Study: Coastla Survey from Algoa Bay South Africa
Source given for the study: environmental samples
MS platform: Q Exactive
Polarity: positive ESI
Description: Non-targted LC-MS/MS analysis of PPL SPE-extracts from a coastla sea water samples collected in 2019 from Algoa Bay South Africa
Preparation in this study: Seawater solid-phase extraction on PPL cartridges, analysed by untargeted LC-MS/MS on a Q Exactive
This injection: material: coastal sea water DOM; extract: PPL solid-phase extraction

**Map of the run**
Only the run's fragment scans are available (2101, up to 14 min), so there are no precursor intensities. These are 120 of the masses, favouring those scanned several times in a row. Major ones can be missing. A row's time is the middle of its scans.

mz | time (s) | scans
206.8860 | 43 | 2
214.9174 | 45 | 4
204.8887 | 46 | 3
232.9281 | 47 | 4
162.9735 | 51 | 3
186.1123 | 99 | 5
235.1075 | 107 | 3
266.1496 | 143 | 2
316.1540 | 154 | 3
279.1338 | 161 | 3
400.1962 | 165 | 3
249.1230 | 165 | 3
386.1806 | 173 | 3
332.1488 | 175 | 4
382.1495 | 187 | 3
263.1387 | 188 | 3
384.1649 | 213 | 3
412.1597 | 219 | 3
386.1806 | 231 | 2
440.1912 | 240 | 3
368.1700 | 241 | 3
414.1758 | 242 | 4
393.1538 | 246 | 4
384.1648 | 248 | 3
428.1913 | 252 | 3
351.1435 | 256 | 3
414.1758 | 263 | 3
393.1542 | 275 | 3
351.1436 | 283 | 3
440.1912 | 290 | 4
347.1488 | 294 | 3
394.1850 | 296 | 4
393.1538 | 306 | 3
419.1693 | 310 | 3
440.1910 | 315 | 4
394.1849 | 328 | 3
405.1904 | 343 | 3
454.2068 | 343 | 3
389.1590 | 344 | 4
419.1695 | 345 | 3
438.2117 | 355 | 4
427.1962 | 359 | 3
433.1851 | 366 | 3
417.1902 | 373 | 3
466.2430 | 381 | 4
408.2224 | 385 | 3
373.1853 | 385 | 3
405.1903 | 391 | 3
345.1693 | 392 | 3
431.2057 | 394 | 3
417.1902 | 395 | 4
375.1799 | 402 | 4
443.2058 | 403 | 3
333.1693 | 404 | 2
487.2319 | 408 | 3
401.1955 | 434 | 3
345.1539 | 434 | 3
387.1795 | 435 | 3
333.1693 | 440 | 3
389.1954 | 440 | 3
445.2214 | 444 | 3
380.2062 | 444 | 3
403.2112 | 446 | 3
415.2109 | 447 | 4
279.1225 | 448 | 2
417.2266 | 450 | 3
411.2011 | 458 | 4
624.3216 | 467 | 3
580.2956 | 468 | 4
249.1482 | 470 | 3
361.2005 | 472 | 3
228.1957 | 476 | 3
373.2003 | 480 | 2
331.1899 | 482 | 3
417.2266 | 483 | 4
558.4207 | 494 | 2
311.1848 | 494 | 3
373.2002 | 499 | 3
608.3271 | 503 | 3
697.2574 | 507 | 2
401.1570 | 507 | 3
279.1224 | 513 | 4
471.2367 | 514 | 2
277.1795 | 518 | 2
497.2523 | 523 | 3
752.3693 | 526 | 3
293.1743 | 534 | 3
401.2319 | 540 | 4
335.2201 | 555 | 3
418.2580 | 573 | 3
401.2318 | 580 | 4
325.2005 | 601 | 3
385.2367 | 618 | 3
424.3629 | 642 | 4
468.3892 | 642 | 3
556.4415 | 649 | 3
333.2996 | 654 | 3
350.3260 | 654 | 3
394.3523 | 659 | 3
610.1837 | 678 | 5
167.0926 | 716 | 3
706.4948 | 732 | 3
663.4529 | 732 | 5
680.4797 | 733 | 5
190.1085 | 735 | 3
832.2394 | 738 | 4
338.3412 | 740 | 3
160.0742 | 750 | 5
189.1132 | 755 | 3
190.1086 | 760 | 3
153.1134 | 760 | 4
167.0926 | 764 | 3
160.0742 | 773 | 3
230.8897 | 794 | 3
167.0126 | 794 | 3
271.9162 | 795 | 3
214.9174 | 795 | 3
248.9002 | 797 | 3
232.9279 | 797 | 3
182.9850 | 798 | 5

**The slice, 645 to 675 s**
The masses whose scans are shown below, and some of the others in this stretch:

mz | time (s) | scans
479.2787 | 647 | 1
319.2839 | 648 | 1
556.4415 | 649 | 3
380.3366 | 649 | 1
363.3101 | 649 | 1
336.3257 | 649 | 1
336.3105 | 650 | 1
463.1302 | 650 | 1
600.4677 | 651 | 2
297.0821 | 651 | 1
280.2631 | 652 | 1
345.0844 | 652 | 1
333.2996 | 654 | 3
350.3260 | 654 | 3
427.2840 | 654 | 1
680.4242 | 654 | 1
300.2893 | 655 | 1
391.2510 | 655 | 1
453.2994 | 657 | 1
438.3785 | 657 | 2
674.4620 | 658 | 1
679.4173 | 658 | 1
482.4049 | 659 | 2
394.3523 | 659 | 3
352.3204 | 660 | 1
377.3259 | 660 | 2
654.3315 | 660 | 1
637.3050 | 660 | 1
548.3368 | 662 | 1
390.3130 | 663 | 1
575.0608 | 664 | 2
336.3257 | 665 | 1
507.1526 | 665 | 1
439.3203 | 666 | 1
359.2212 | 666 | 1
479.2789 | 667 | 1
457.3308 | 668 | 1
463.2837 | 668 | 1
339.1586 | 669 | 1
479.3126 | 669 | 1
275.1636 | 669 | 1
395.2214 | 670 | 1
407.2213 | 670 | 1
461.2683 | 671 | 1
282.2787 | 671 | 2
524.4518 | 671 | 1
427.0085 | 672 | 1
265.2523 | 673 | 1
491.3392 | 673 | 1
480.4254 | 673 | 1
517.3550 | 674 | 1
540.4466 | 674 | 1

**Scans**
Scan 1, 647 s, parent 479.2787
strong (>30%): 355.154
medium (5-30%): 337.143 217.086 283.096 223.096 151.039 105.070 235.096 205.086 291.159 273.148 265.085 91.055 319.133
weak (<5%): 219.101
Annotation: Likely formula C30H38O5 ([M+H]+, ion C30H39O5+). Confidence 0.86.
Assigned peaks: 91.055 C7H7+; 105.070 C8H9+; 151.039 C8H7O3+; 205.086 C12H13O3+; 217.086 C13H13O3+; 223.096 C12H15O4+; 235.096 C13H15O4+; 265.085 C17H13O3+; 273.148 C17H21O3+; 283.096 C17H15O4+; 291.159 C17H23O4+; 319.133 C21H19O3+; 337.143 C21H21O4+; 355.154 C21H23O5+

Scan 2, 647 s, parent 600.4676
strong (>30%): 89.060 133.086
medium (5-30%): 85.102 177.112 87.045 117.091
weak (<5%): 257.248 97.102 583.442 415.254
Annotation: Likely formula C30H62O10 ([M+NH4]+, ion C30H66NO10+). Confidence 0.96.
Possible structures for C30H62O10 [M+NH4]+ (probability): 51% CCCCCCCCCCOCC(C)OCC(C)OCCOCCOCCOCCOCCOCCOCCO; 3% Polidocanol, CCCCCCCCCCCCOCCOCCOCCOCCOCCOCCOCCOCCOCCO; 46% none of these
Assigned peaks: 85.102 C6H13+; 87.045 C4H7O2+; 89.060 C4H9O2+; 117.091 C6H13O2+; 133.086 C6H13O3+; 177.112 C8H17O4+; 257.248 C16H33O2+

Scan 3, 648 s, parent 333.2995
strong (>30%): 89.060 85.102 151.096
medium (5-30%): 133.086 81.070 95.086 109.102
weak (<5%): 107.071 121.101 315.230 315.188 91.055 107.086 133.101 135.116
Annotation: The ion is C19H41O4+. Confidence 1.00.
Assigned peaks: 81.070 C6H9+; 85.102 C6H13+; 95.086 C7H11+; 107.071 C4H11O3+; 109.102 C8H13+; 121.101 C9H13+; 151.096 C6H15O4+

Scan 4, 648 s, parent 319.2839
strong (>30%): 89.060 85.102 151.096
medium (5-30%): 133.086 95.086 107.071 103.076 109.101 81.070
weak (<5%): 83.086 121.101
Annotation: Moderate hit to Triethylene Glycol Monododecyl Ether, CCCCCCCCCCCCOCCOCCOCCO; C18H38O4 as [M+H]+. The formula is firmer than the structure. Chain, branch and double-bond positions are not determined.
Assigned peaks: 85.102 C6H13+; 107.071 C4H11O3+; 151.096 C6H15O4+

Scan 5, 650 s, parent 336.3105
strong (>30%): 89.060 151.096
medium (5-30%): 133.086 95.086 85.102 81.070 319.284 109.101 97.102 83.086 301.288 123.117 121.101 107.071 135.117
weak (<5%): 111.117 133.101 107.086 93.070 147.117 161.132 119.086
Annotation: Comes out with scan 4, and the two masses fit one molecule, C18H38O4, as [M+H]+ there and [M+NH4]+ here. [M+NH4]+ of C18H38O4; probably Triethylene Glycol Monododecyl Ether, CCCCCCCCCCCCOCCOCCOCCO or a near isomer. Confidence 0.78.
Assigned peaks: 81.070 C6H9+; 83.086 C6H11+; 85.102 C6H13+; 95.086 C7H11+; 97.102 C7H13+; 107.071 C4H11O3+; 109.101 C8H13+; 111.117 C8H15+; 121.101 C9H13+; 123.117 C9H15+; 133.101 C10H13+; 135.117 C10H15+; 151.096 C6H15O4+

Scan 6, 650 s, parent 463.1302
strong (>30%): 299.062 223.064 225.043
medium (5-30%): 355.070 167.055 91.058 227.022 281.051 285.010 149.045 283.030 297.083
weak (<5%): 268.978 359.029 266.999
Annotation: Level 2: C23H25F3N2O5S | [M+H-2H2O]+ | CC1CN(c2ccc(OC(F)(F)F)cc2)CC(C)N1S(=O)(=O)c1cccc2c1CC(C(=O)O)C2.
Assigned peaks: 91.058 C4H11S+; 281.051 C16H11NO2S+•; 297.083 C20H10FN2+; 299.062 C16H13NO3S+•; 355.070 C19H10F3N2O2+

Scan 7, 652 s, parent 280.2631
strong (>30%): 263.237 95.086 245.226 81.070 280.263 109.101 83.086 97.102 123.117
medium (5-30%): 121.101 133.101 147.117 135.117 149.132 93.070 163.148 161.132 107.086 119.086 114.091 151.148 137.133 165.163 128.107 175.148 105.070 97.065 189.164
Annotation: The ion is C18H34NO+. Confidence 1.00.
Assigned peaks: 81.070 C6H9+; 83.086 C6H11+; 93.070 C7H9+; 95.086 C7H11+; 97.065 C6H9O+; 97.102 C7H13+; 105.070 C8H9+; 107.086 C8H11+; 109.101 C8H13+; 114.091 C6H12NO+; 119.086 C9H11+; 121.101 C9H13+; 123.117 C9H15+; 128.107 C7H14NO+; 133.101 C10H13+; 135.117 C10H15+; 137.133 C10H17+; 147.117 C11H15+; 149.132 C11H17+; 151.148 C11H19+; 163.148 C12H19+; 165.163 C12H21+; 245.226 C18H29+ (loss of H2O + NH3); 263.237 C18H31O+ (loss of NH3); 280.263 precursor

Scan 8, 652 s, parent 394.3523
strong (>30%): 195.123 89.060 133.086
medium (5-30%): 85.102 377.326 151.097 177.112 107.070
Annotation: Likely formula C21H44O5 ([M+NH4]+, ion C21H48NO5+). Confidence 0.96. Class: Organooxygen compounds.
Possible structures for C21H44O5 [M+NH4]+ (probability): 13% 2-[2-[2-(2-tridecoxyethoxy)ethoxy]ethoxy]ethanol, CCCCCCCCCCCCCOCCOCCOCCOCCO; 6% 2-[2-[2-(2-tridecan-7-yloxyethoxy)ethoxy]ethoxy]ethanol, CCCCCCC(CCCCCC)OCCOCCOCCOCCO; 4% CCCCCCCCCCCC(C)OCCOCCOCCOCCO (in silico); 77% none of these
Assigned peaks: 85.102 C6H13+; 107.070 C4H11O3+; 151.097 C6H15O4+; 195.123 C8H19O5+; 377.326 C21H45O5+ (loss of NH3)

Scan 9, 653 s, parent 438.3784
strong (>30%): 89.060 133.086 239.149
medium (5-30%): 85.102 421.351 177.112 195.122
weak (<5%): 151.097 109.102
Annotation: Likely formula C23H48O6 ([M+NH4]+, ion C23H52NO6+). Confidence 0.97.
Assigned peaks: 85.102 C6H13+; 151.097 C6H15O4+; 195.122 C8H19O5+; 239.149 C10H23O6+

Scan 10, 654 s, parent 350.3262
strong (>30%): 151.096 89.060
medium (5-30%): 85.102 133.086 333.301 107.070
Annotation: [M+NH4]+ of C19H40O4; a weak lead is 2-[2-(2-tridecoxyethoxy)ethoxy]ethanol, CCCCCCCCCCCCCOCCOCCOCCO or something close to it. Confidence 0.57.
Assigned peaks: 85.102 C6H13+; 107.070 C4H11O3+; 151.096 C6H15O4+; 333.301 C19H41O4+ (loss of NH3)

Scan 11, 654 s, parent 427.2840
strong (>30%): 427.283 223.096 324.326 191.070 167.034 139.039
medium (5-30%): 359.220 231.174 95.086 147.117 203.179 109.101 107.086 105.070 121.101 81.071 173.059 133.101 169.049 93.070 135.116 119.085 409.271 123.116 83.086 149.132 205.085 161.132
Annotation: Tentative composition C27H39O4+. Confidence 0.83.
Assigned peaks: 81.071 C6H9+; 83.086 C6H11+; 93.070 C7H9+; 95.086 C7H11+; 105.070 C8H9+; 107.086 C8H11+; 109.101 C8H13+; 119.085 C9H11+; 121.101 C9H13+; 123.116 C9H15+; 133.101 C10H13+; 135.116 C10H15+; 139.039 C7H7O3+; 147.117 C11H15+; 149.132 C11H17+; 161.132 C12H17+; 167.034 C8H7O4+; 169.049 C8H9O4+; 173.059 C11H9O2+; 191.070 C11H11O3+; 203.179 C15H23+; 205.085 C12H13O3+; 223.096 C12H15O4+; 231.174 C16H23O+; 427.283 precursor

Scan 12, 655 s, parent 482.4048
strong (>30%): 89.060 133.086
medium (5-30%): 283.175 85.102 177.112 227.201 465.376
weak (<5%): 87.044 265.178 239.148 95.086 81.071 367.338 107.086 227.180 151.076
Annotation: Likely formula C25H52O7 ([M+NH4]+, ion C25H56NO7+). Confidence 0.95. Class: Organooxygen compounds.
Assigned peaks: 85.102 C6H13+; 87.044 C4H7O2+; 95.086 C7H11+; 227.201 C14H27O2+; 239.148 C10H23O6+; 283.175 C12H27O7+

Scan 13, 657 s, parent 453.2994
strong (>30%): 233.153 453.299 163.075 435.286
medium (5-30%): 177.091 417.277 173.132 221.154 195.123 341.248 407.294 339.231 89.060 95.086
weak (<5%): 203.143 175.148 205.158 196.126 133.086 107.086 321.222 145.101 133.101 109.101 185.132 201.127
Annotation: The ion is C29H41O4+. Confidence 0.99.
Assigned peaks: 95.086 C7H11+; 163.075 C10H11O2+; 173.132 C13H17+; 175.148 C13H19+; 177.091 C11H13O2+; 203.143 C14H19O+; 205.158 C14H21O+; 221.154 C14H21O2+; 233.153 C15H21O2+; 339.231 C23H31O2+; 341.248 C23H33O2+; 453.299 precursor

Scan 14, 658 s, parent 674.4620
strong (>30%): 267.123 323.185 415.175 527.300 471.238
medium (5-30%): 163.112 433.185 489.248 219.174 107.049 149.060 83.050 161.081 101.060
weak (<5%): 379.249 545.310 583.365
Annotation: Likely CC(C)(C)c1cc(CCC(=O)OCC(CO)(CO)COC(=O)CCc2cc(C(C)(C)C)c(O)c(C(C)(C)C)c2)cc(C(C)(C)C)c1O (C39H60O8, [M+NH4]+). Confidence 0.77. Class: Benzene and substituted derivatives.
Possible structures for C39H60O8 [M+NH4]+ (probability): 77% CC(C)(C)c1cc(CCC(=O)OCC(CO)(CO)COC(=O)CCc2cc(C(C)(C)C)c(O)c(C(C)(C)C)c2)cc(C(C)(C)C)c1O; 23% none of these
Assigned peaks: 83.050 C5H7O+; 101.060 C5H9O2+; 107.049 C7H7O+ hydroxybenzyl; 149.060 C9H9O2+; 161.081 C7H13O4+; 163.112 C11H15O+; 219.174 C15H23O+ (piece *Cc1cc(C(C)(C)C)c(O)c(C(C)(C)C)c1); 267.123 C14H19O5+; 323.185 C18H27O5+; 379.249 C22H35O5+; 433.185 C23H29O8+; 489.248 C27H37O8+; 545.310 C31H45O8+

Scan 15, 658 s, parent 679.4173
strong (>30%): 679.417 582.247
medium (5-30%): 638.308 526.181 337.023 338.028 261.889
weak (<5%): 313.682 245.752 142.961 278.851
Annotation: Comes out with scan 14, and the two masses fit one molecule, C39H60O8, as [M+NH4]+ there and [M+Na]+ here. That would make the ion C39H60NaO8+.

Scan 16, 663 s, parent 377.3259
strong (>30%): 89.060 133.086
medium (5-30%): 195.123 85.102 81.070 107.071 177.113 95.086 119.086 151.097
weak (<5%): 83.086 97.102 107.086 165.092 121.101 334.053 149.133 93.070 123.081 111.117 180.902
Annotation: Comes out with scan 8, and the two masses fit one molecule, C21H44O5, as [M+NH4]+ there and [M+H]+ here. [M+H]+ of C21H44O5; a weak lead is 2-[2-[2-(2-tridecoxyethoxy)ethoxy]ethoxy]ethanol, CCCCCCCCCCCCCOCCOCCOCCOCCO or something close to it. Confidence 0.61. Class: Organooxygen compounds.
Assigned peaks: 81.070 C6H9+; 83.086 C6H11+; 85.102 C6H13+; 95.086 C7H11+; 97.102 C7H13+; 107.071 C4H11O3+; 107.086 C8H11+; 119.086 C9H11+; 151.097 C6H15O4+; 195.123 C8H19O5+

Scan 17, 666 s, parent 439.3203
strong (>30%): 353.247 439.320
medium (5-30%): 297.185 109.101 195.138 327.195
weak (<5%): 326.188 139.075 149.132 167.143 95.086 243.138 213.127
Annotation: The ion is C29H43O3+. Confidence 0.97.
Assigned peaks: 95.086 C7H11+; 109.101 C8H13+; 139.075 C8H11O2+; 149.132 C11H17+; 167.143 C11H19O+; 195.138 C12H19O2+; 243.138 C16H19O2+; 297.185 C20H25O2+; 327.195 C21H27O3+; 353.247 C24H33O2+ (loss of C5H10O); 439.320 precursor

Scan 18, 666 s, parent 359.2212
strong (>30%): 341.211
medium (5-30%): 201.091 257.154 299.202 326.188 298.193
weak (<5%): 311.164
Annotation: The ion is C22H31O4+. Confidence 1.00.
Assigned peaks: 201.091 C13H13O2+; 257.154 C17H21O2+; 311.164 C20H23O3+; 341.211 C22H29O3+ (loss of H2O)

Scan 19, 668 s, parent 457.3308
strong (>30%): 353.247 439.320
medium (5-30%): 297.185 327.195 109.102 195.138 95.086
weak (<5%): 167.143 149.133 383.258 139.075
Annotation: The ion is C29H45O4+. Confidence 0.99.
Assigned peaks: 95.086 C7H11+; 109.102 C8H13+; 149.133 C11H17+; 167.143 C11H19O+; 195.138 C12H19O2+; 297.185 C20H25O2+; 353.247 C24H33O2+; 439.320 C29H43O3+ (loss of H2O)

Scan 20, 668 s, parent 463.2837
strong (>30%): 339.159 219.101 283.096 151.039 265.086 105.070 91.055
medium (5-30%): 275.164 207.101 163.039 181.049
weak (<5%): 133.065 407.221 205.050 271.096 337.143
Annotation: Likely formula C30H38O4 ([M+H]+, ion C30H39O4+). Confidence 0.94.
Possible structures for C30H38O4 [M+H]+ (probability): 17% Helilupolone, CC(C)=CCC1=C(O)C(CC=C(C)C)(CC=C(C)C)C(=O)C(C(=O)CCc2ccccc2)=C1O; 83% none of these
Assigned peaks: 91.055 C7H7+; 105.070 C8H9+; 133.065 C9H9O+; 151.039 C8H7O3+; 163.039 C9H7O3+; 181.049 C9H9O4+; 207.101 C12H15O3+; 219.101 C13H15O3+; 265.086 C17H13O3+; 275.164 C17H23O3+; 283.096 C17H15O4+; 339.159 C21H23O4+

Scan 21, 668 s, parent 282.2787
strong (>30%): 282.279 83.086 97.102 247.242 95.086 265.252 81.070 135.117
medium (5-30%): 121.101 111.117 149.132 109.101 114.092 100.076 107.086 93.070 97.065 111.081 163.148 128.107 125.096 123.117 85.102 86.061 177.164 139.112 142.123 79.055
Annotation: A weak lead: FA 18:1 amide, C18H35NO, [M+H]+. Confidence 0.52.
Assigned peaks: 79.055 C6H7+; 81.070 C6H9+; 83.086 C6H11+; 85.102 C6H13+; 86.061 C4H8NO+; 93.070 C7H9+; 95.086 C7H11+; 97.065 C6H9O+; 97.102 C7H13+; 100.076 C5H10NO+; 107.086 C8H11+; 109.101 C8H13+; 111.081 C7H11O+; 111.117 C8H15+; 114.092 C6H12NO+; 121.101 C9H13+; 123.117 C9H15+; 125.096 C8H13O+; 128.107 C7H14NO+; 135.117 C10H15+; 139.112 C9H15O+; 142.123 C8H16NO+; 149.132 C11H17+; 247.242 C18H31+ (loss of H2O + NH3); 265.252 C18H33O+ (loss of NH3); 282.279 precursor

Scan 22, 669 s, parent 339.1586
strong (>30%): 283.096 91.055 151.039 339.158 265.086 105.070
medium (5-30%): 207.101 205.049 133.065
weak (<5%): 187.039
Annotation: The ion is C21H23O4+. Confidence 0.99.
Assigned peaks: 91.055 C7H7+; 105.070 C8H9+; 133.065 C9H9O+; 151.039 C8H7O3+; 187.039 C11H7O3+; 205.049 C11H9O4+; 207.101 C12H15O3+; 265.086 C17H13O3+ (loss of C4H10O); 283.096 C17H15O4+ (loss of C4H8); 339.158 precursor

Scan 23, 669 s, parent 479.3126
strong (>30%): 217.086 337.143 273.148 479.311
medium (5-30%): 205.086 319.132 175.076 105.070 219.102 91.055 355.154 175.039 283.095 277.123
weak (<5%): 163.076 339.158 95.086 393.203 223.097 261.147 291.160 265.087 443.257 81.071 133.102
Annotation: The ion is C29H44NaO4+. This ion alone may not settle the call. Confidence 0.97.
Assigned peaks: 91.055 C7H7+; 95.086 C7H11+; 105.070 C8H9+; 163.076 C10H11O2+; 175.039 C10H7O3+; 175.076 C11H11O2+; 205.086 C12H13O3+; 217.086 C13H13O3+; 219.102 C13H15O3+; 223.097 C12H15O4+; 261.147 C14H22NaO3+; 273.148 C17H21O3+; 283.095 C15H16NaO4+; 291.160 C17H23O4+; 339.158 C19H24NaO4+; 393.203 C23H30NaO4+ (loss of C6H14); 479.311 precursor

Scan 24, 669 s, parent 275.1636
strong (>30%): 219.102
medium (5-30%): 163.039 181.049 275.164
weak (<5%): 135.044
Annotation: Tentative composition C17H23O3+. Confidence 0.80.
Possible structures for C17H22O3 [M+H]+ (probability): 22% Nervogenic acid, CC(C)=CCc1cc(C(=O)O)cc(CC=C(C)C)c1O; 78% none of these
Assigned peaks: 163.039 C9H7O3+; 219.102 C13H15O3+ (loss of C4H8); 275.164 precursor

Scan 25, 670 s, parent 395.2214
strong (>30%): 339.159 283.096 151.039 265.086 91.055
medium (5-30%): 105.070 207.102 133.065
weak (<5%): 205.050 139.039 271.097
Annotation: The ion is C25H31O4+. Confidence 1.00.
Assigned peaks: 91.055 C7H7+; 105.070 C8H9+; 133.065 C9H9O+; 151.039 C8H7O3+; 205.050 C11H9O4+; 207.102 C12H15O3+; 265.086 C17H13O3+; 283.096 C17H15O4+; 339.159 C21H23O4+ (loss of C4H8)

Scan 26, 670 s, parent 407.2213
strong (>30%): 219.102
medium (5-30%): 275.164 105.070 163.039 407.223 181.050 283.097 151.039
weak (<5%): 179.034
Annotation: The ion is C26H31O4+. Confidence 0.96.
Assigned peaks: 105.070 C8H9+; 151.039 C8H7O3+; 163.039 C9H7O3+; 181.050 C9H9O4+; 219.102 C13H15O3+; 275.164 C17H23O3+; 283.097 C17H15O4+; 407.223 precursor

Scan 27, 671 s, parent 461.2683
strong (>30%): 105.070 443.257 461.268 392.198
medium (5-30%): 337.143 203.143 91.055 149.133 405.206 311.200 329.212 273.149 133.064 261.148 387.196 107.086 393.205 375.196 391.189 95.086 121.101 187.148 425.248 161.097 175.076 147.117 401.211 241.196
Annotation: Likely formula C30H36O4 ([M+H]+, ion C30H37O4+). Confidence 0.85.
Assigned peaks: 91.055 C7H7+; 95.086 C7H11+; 105.070 C8H9+; 107.086 C8H11+; 121.101 C9H13+; 133.064 C9H9O+; 147.117 C11H15+; 149.133 C11H17+; 161.097 C11H13O+; 175.076 C11H11O2+; 187.148 C14H19+; 203.143 C14H19O+; 241.196 C18H25+; 261.148 C16H21O3+; 273.149 C17H21O3+; 311.200 C21H27O2+; 329.212 C21H29O3+; 337.143 C21H21O4+; 375.196 C25H27O3+ (loss of C5H10O); 387.196 C26H27O3+ (loss of C4H10O); 401.211 C27H29O3+ (loss of C3H8O); 405.206 C26H29O4+ (loss of C4H8); 425.248 C30H33O2+ (loss of 2 H2O); 461.268 precursor

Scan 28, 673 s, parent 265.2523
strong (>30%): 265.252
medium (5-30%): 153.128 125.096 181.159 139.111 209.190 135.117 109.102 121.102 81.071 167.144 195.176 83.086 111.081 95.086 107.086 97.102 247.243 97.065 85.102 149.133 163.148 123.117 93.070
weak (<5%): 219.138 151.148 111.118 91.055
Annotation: Elutes with scan 21, and together they fit one molecule, C18H35NO, as [M+H]+ there and [M+H-NH3]+ here. The ion is then C18H33O+.
Assigned peaks: 81.071 C6H9+; 83.086 C6H11+; 85.102 C6H13+; 91.055 C7H7+; 93.070 C7H9+; 95.086 C7H11+; 97.065 C6H9O+; 97.102 C7H13+; 107.086 C8H11+; 109.102 C8H13+; 111.081 C7H11O+; 111.118 C8H15+; 121.102 C9H13+; 123.117 C9H15+; 125.096 C8H13O+; 135.117 C10H15+; 139.111 C9H15O+; 149.133 C11H17+; 151.148 C11H19+; 153.128 C10H17O+; 163.148 C12H19+; 167.144 C11H19O+ (loss of C7H14); 181.159 C12H21O+ (loss of C6H12); 209.190 C14H25O+ (loss of C4H8); 247.243 C18H31+ (loss of H2O); 265.252 precursor

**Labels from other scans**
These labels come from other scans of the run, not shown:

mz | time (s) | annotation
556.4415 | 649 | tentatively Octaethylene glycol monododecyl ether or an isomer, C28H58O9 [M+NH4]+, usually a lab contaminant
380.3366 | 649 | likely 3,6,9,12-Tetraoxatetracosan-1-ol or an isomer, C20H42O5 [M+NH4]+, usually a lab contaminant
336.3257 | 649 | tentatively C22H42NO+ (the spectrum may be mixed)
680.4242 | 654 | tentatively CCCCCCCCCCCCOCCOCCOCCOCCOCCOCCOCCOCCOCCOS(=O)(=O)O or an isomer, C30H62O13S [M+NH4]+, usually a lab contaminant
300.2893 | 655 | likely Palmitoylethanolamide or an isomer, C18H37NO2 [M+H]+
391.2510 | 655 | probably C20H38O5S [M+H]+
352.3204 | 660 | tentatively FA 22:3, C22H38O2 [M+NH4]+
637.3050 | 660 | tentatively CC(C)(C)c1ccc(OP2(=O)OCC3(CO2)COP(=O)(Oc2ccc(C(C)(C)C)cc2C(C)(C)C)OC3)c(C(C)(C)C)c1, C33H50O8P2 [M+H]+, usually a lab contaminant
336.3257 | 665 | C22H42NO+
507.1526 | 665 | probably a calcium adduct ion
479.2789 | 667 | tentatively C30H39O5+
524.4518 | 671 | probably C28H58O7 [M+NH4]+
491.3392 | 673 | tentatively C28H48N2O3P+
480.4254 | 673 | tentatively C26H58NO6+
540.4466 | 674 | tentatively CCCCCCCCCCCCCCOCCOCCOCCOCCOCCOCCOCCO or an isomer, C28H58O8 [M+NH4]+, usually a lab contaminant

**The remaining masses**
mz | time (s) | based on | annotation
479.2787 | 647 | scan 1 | probably C30H38O5 [M+H]+
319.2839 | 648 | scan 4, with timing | probably [M+H]+ of the molecule that gives 336.3105 (likely Triethylene Glycol Monododecyl Ether or an isomer), usually a lab contaminant
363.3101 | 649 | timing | probably [M+H]+ of the molecule that gives 380.3366 (likely 3,6,9,12-Tetraoxatetracosan-1-ol or an isomer), usually a lab contaminant
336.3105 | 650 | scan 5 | likely Triethylene Glycol Monododecyl Ether or an isomer, C18H38O4 [M+NH4]+, usually a lab contaminant
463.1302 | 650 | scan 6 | putatively CC1CN(c2ccc(OC(F)(F)F)cc2)CC(C)N1S(=O)(=O)c1cccc2c1CC(C(=O)O)C2, C23H25F3N2O5S [M+H-2H2O]+
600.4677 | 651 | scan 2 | probably C30H62O10 [M+NH4]+, in a PEG-type series, so probably a contaminant
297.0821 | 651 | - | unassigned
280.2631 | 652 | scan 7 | C18H34NO+
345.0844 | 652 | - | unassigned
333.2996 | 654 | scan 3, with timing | probably [M+H]+ of the molecule that gives 350.3260 (tentatively 2-[2-(2-tridecoxyethoxy)ethoxy]ethanol or an isomer), usually a lab contaminant
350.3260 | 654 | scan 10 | tentatively 2-[2-(2-tridecoxyethoxy)ethoxy]ethanol or an isomer, C19H40O4 [M+NH4]+, usually a lab contaminant
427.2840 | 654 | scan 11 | tentatively C27H39O4+
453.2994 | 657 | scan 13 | C29H41O4+
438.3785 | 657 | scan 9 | probably C23H48O6 [M+NH4]+
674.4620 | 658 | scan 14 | likely CC(C)(C)c1cc(CCC(=O)OCC(CO)(CO)COC(=O)CCc2cc(C(C)(C)C)c(O)c(C(C)(C)C)c2)cc(C(C)(C)C)c1O, C39H60O8 [M+NH4]+, usually a lab contaminant
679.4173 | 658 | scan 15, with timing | probably [M+Na]+ of the molecule that gives 674.4620 (C39H60O8), usually a lab contaminant
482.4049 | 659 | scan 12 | probably C25H52O7 [M+NH4]+
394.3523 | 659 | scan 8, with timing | probably [M+NH4]+ of the molecule that gives 377.3259 (C21H44O5), usually a lab contaminant
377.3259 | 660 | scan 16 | tentatively 2-[2-[2-(2-tridecoxyethoxy)ethoxy]ethoxy]ethanol or an isomer, C21H44O5 [M+H]+, usually a lab contaminant
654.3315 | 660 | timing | probably [M+NH4]+ of the molecule that gives 637.3050 (C33H50O8P2), usually a lab contaminant
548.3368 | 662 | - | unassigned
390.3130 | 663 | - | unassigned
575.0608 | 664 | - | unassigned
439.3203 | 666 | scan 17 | C29H43O3+
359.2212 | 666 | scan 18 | C22H31O4+
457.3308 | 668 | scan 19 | C29H45O4+
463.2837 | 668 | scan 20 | probably C30H38O4 [M+H]+
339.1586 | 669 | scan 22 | C21H23O4+
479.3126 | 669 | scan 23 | probably C29H44NaO4+
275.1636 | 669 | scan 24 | tentatively C17H23O3+
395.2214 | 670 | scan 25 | C25H31O4+
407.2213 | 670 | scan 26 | C26H31O4+
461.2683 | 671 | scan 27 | probably C30H36O4 [M+H]+
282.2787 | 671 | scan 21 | tentatively FA 18:1 amide, C18H35NO [M+H]+, usually a lab contaminant
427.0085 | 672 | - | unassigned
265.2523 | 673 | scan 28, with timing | probably [M+H-NH3]+ of the molecule that gives 282.2787 (tentatively FA 18:1 amide), usually a lab contaminant
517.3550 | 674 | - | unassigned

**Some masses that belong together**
- At 649 s, 2 masses probably come from one molecule, likely 3,6,9,12-Tetraoxatetracosan-1-ol or an isomer (C20H42O5), usually a lab contaminant: 380.3366 [M+NH4]+ and 363.3101 [M+H]+.
- At 650 s, 2 masses probably come from one molecule, likely Triethylene Glycol Monododecyl Ether or an isomer (C18H38O4), usually a lab contaminant: 336.3105 [M+NH4]+ and 319.2839 [M+H]+.
- At 654 s, 2 masses probably come from one molecule, tentatively 2-[2-(2-tridecoxyethoxy)ethoxy]ethanol or an isomer (C19H40O4), usually a lab contaminant: 350.3260 [M+NH4]+ and 333.2996 [M+H]+.
- At 658 s, 2 masses probably come from one molecule, likely CC(C)(C)c1cc(CCC(=O)OCC(CO)(CO)COC(=O)CCc2cc(C(C)(C)C)c(O)c(C(C)(C)C)c2)cc(C(C)(C)C)c1O (C39H60O8), usually a lab contaminant: 674.4620 [M+NH4]+ and 679.4173 [M+Na]+.
- At 660 s, 2 masses probably come from one molecule, tentatively 2-[2-[2-(2-tridecoxyethoxy)ethoxy]ethoxy]ethanol or an isomer (C21H44O5), usually a lab contaminant: 377.3259 [M+H]+ and 394.3523 [M+NH4]+.
- At 660 s, 2 masses probably come from one molecule, tentatively CC(C)(C)c1ccc(OP2(=O)OCC3(CO2)COP(=O)(Oc2ccc(C(C)(C)C)cc2C(C)(C)C)OC3)c(C(C)(C)C)c1 (C33H50O8P2), usually a lab contaminant: 637.3050 [M+H]+ and 654.3315 [M+NH4]+.
- At 671 s, 2 masses probably come from one molecule, tentatively FA 18:1 amide (C18H35NO), usually a lab contaminant: 282.2787 [M+H]+ and 265.2523 [M+H-NH3]+.